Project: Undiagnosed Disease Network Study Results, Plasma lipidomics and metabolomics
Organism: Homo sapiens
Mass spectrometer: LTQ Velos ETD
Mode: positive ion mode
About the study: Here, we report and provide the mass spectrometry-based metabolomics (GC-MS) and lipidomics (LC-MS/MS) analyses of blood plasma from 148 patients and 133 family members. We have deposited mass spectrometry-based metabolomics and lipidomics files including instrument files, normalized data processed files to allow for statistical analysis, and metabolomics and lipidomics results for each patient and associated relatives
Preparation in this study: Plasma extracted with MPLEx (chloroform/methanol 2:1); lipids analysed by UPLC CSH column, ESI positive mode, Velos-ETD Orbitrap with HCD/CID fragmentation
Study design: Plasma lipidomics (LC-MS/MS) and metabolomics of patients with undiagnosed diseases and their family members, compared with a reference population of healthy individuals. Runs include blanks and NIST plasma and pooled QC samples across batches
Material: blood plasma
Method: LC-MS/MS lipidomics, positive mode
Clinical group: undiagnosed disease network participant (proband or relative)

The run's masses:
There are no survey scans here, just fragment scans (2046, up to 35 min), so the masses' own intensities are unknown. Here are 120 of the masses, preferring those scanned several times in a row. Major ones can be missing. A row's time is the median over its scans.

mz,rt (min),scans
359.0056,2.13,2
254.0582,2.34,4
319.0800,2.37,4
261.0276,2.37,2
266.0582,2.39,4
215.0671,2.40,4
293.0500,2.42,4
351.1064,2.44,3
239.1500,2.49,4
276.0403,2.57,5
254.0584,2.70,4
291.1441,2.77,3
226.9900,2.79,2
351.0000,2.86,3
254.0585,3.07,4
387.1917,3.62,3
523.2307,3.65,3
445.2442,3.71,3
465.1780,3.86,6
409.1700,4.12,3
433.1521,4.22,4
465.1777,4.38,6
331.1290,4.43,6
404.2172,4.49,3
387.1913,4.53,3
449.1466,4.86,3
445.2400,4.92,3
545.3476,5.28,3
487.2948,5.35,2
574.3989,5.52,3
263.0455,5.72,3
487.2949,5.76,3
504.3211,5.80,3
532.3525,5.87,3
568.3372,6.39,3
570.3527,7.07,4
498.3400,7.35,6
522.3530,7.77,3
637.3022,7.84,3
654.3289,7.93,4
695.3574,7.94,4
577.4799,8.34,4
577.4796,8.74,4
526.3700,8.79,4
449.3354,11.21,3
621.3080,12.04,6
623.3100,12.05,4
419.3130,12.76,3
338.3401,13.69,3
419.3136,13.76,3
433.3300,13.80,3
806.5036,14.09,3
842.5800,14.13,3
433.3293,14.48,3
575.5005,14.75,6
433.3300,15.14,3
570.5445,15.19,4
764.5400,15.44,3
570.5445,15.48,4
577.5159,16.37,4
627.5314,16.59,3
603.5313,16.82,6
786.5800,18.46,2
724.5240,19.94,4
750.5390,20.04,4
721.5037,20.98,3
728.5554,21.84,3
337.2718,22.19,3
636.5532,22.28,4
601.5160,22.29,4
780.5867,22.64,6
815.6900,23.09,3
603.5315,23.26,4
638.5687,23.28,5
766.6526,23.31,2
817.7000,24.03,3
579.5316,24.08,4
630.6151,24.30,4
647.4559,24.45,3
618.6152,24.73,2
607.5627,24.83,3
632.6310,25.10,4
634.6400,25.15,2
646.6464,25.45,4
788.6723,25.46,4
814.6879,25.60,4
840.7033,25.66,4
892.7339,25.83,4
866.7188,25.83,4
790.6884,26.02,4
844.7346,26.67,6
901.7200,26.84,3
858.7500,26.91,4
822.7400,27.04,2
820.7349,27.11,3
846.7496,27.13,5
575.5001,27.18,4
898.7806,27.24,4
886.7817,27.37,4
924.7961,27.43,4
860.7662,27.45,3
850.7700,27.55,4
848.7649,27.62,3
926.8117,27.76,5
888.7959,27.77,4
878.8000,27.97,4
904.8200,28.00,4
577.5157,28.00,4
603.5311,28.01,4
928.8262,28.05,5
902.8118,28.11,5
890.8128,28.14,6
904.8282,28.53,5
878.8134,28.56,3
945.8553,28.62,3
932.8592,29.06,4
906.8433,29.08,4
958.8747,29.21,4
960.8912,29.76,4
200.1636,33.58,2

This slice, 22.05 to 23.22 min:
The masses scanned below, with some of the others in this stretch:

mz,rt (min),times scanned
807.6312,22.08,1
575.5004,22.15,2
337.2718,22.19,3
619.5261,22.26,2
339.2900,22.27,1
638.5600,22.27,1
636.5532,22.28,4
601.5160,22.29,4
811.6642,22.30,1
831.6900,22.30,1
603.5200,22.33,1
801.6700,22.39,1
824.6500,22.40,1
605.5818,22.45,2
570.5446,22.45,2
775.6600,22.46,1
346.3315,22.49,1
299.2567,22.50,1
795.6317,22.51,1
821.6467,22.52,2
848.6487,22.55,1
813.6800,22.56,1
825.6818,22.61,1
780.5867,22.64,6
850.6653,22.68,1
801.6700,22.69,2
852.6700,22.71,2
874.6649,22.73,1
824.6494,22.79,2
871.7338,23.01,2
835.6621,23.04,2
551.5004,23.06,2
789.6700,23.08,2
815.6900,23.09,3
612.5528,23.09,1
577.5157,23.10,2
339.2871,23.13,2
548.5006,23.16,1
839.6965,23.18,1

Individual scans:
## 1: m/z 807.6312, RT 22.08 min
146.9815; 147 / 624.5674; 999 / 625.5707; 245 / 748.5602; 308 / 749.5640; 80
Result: [M+Na]+ of SM 40:2;O2, C45H89N2O6P.
Peak assignments: 146.9815 = C2H5NaO4P+; 624.5674 = C40H75NNaO2+; 748.5602 = C42H80NNaO6P+ (loss of C3H9N)

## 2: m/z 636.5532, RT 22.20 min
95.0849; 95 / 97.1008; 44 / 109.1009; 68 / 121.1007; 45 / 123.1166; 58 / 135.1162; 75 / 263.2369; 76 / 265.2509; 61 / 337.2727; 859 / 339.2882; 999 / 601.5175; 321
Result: The fragments point to diacylglycerol: DG 18:1_18:2, C39H70O5, [M+NH4]+. Double-bond positions are not determined.
Peak assignments: 95.0849 = C7H11+; 97.1008 = C7H13+; 109.1009 = C8H13+; 121.1007 = C9H13+; 123.1166 = C9H15+; 135.1162 = C10H15+; 263.2369 = C18H31O+; 265.2509 = C18H33O+; 337.2727 = C21H37O3+; 339.2882 = C21H39O3+; 601.5175 = C39H69O4+ (loss of H2O + NH3)

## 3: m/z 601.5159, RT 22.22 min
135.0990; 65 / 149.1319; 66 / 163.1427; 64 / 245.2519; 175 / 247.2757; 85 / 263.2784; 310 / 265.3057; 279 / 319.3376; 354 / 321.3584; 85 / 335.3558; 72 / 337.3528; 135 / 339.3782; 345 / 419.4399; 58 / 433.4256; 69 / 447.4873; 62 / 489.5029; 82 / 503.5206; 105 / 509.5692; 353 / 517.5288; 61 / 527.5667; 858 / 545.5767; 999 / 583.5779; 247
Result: Comes out with scan 2, and together they fit one molecule, C39H70O5, as [M+NH4]+ there and [M+H-H2O]+ here. So this ion is probably C39H69O4+.

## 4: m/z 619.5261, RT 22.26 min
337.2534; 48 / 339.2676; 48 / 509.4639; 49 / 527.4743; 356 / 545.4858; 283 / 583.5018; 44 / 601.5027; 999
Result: Appears at about the same time as scan 2, and together they fit one molecule, C39H70O5, as [M+NH4]+ there and [M+H]+ here. The ion is then C39H71O5+.

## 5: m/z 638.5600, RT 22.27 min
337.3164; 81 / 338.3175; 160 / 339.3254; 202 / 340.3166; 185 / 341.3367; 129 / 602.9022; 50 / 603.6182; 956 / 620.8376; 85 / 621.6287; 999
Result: Reads as inorganic or metal-containing ion. A better scan would help confirm this.

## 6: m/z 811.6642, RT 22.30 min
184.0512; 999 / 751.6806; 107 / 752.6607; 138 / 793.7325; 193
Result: C47H92N2O6P+; most likely C47H91N2O6P as [M+H]+. No structure assigned. Class: Sphingolipids. A better scan would help confirm this.

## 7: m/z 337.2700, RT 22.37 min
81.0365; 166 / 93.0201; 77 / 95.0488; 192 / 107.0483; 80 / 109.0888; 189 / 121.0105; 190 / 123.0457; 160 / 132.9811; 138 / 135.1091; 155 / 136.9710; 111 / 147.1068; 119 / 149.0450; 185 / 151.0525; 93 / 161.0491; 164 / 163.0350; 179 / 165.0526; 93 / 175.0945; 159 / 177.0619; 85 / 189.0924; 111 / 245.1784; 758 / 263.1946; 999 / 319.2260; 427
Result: Small ions: 95.0488 C6H7O+.

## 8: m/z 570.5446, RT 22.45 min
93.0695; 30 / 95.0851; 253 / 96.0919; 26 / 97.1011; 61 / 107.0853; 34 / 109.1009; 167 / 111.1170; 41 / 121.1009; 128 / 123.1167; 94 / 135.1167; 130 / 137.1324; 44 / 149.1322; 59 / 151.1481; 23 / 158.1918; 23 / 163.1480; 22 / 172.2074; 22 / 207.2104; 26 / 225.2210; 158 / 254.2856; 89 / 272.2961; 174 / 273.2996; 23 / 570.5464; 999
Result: Small ions: 163.1480 C12H19+, 151.1481 C11H19+, 149.1322 C11H17+, 137.1324 C10H17+, 135.1167 C10H15+, 123.1167 C9H15+, 121.1009 C9H13+, 111.1170 C8H15+, 109.1009 C8H13+, 107.0853 C8H11+, 97.1011 C7H13+, 95.0851 C7H11+, 93.0695 C7H9+.

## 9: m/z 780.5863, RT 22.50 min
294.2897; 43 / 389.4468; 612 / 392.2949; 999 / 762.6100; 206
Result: Best ion formula, uncertain: C45H83NO7P+. Class: Glycerophospholipids.
Peak assignments: 392.2949 = C27H38NO+

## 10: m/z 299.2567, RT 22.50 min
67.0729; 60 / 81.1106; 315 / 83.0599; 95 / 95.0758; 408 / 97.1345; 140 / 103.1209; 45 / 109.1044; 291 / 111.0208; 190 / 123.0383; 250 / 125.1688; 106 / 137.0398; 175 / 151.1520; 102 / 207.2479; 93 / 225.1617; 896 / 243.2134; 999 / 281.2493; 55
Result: Ion formula C18H35O3+; adduct and structure open. A better scan would help confirm this. Much of the strong signal is not assigned to this ion.

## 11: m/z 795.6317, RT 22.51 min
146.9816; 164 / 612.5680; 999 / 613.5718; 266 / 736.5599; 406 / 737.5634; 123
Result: C44H89N2NaO6P+; most likely C44H89N2O6P as [M+Na]+. No structure assigned. Class: Sphingolipids.
Peak assignments: 146.9816 = C2H5NaO4P+; 736.5599 = C41H80NNaO6P+ (loss of C3H9N)

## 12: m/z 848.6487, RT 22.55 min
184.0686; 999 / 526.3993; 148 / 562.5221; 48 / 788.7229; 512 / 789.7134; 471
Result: Best ion formula, uncertain: C50H91NO7P+. Much of the strong signal is not assigned to this ion.

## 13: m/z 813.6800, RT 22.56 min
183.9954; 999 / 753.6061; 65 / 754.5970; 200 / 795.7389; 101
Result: Best ion formula, uncertain: C47H94N2O6P+. A better scan would help confirm this.

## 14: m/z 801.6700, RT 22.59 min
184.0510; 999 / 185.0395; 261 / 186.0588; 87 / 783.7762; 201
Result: A weak lead: SM 41:2;O2, C46H91N2O6P, [M+H]+. What was isolated is the M+2 isotope of that ion.

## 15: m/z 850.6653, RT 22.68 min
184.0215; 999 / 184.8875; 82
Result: Best ion formula, uncertain: C50H93NO7P+. A better scan would help confirm this. Much of the strong signal is not assigned to this ion.

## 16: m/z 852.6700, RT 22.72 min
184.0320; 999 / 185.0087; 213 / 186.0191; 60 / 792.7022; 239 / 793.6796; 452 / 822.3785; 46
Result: Best ion formula, uncertain: C50H93NO7P+. What was isolated is the M+2 isotope of that ion.

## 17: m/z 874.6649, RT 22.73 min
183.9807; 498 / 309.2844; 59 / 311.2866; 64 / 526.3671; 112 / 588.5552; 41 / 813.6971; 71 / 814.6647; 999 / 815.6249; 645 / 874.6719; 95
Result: Ion formula C52H93NO7P+; adduct and structure open. A better scan would help confirm this.

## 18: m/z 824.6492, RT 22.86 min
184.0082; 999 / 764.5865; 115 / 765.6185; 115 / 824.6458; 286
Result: Ion formula C48H91NO7P+; adduct and structure open. A better scan would help confirm this.

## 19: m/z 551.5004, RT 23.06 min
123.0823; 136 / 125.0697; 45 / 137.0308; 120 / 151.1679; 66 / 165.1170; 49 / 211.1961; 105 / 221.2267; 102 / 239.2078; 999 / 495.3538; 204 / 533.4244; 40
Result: Ion formula C35H67O4+; adduct and structure open. A better scan would help confirm this.

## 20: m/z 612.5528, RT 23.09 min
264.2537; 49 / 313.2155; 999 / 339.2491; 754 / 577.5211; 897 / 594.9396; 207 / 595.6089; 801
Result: Best ion formula, uncertain: C37H74NO5+.

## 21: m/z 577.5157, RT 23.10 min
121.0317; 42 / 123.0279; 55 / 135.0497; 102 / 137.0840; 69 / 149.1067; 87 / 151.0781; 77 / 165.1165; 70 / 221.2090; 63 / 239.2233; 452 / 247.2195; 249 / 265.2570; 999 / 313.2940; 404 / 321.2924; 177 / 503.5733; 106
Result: Ion formula C37H69O4+; adduct and structure open. A better scan would help confirm this.

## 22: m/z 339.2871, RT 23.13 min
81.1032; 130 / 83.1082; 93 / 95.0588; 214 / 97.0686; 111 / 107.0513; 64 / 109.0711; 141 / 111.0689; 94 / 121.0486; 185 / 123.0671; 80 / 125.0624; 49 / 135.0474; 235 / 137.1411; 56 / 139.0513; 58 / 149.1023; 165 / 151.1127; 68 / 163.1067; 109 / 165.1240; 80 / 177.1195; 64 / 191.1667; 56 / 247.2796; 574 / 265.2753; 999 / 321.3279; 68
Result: Ion formula C21H39O3+; adduct and structure open. A better scan would help confirm this. Much of the strong signal is not assigned to this ion.

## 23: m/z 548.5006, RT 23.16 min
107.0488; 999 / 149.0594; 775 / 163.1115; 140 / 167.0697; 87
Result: [M+NH4]+ of C35H62O3; probably Irganox 1076, CCCCCCCCCCCCCCCCCCOC(=O)CCc1cc(C(C)(C)C)c(O)c(C(C)(C)C)c1 or a near isomer. Class: Fatty Acyls.
Peak assignments: 107.0488 = C7H7O+; 149.0594 = C9H9O2+; 163.1115 = C11H15O+; 167.0697 = C9H11O3+

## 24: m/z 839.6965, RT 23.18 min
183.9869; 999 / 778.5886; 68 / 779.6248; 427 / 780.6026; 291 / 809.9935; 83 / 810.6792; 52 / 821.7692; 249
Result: Best ion formula, uncertain: C49H96N2O6P+. A better scan would help confirm this.

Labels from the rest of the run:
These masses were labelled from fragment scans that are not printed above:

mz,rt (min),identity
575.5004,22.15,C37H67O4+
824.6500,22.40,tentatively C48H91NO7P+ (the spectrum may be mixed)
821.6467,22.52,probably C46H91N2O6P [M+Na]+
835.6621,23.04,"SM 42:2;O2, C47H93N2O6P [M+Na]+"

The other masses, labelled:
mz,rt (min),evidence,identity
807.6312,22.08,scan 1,"SM 40:2;O2, C45H89N2O6P [M+Na]+"
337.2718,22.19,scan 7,not assigned
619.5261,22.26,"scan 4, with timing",probably [M+H]+ of the molecule that gives 636.5532 (DG 18:1_18:2)
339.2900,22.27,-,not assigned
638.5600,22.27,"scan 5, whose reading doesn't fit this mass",not assigned
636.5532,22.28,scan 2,"DG 18:1_18:2, C39H70O5 [M+NH4]+"
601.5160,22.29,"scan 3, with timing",probably [M+H-H2O]+ of the molecule that gives 636.5532 (DG 18:1_18:2)
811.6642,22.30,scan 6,probably C47H91N2O6P [M+H]+
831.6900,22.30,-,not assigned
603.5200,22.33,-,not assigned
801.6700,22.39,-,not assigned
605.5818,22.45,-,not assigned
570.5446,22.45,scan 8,not assigned
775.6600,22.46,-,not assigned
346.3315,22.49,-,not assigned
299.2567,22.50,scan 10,probably C18H35O3+ (the spectrum may be mixed)
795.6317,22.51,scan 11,probably C44H89N2O6P [M+Na]+
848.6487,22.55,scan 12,tentatively C50H91NO7P+ (the spectrum may be mixed)
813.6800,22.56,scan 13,tentatively C47H94N2O6P+
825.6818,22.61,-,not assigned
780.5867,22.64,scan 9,tentatively C45H83NO7P+
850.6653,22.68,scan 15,tentatively C50H93NO7P+ (the spectrum may be mixed)
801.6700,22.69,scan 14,perhaps an isotope peak of C46H92N2O6P+
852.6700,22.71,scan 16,perhaps an isotope peak of C50H93NO7P+
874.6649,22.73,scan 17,probably C52H93NO7P+
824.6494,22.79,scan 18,probably C48H91NO7P+
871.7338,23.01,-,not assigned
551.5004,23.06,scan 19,probably C35H67O4+
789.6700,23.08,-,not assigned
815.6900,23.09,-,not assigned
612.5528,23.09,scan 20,tentatively C37H74NO5+
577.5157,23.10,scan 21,probably C37H69O4+
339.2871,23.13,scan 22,probably C21H39O3+ (the spectrum may be mixed)
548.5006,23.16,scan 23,"likely Irganox 1076 or an isomer, C35H62O3 [M+NH4]+, usually a lab contaminant"
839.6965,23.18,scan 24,tentatively C49H96N2O6P+

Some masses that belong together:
- At 22.28 min, 3 masses probably come from one molecule, DG 18:1_18:2 (C39H70O5): 636.5532 [M+NH4]+, 619.5261 [M+H]+ and 601.5160 [M+H-H2O]+.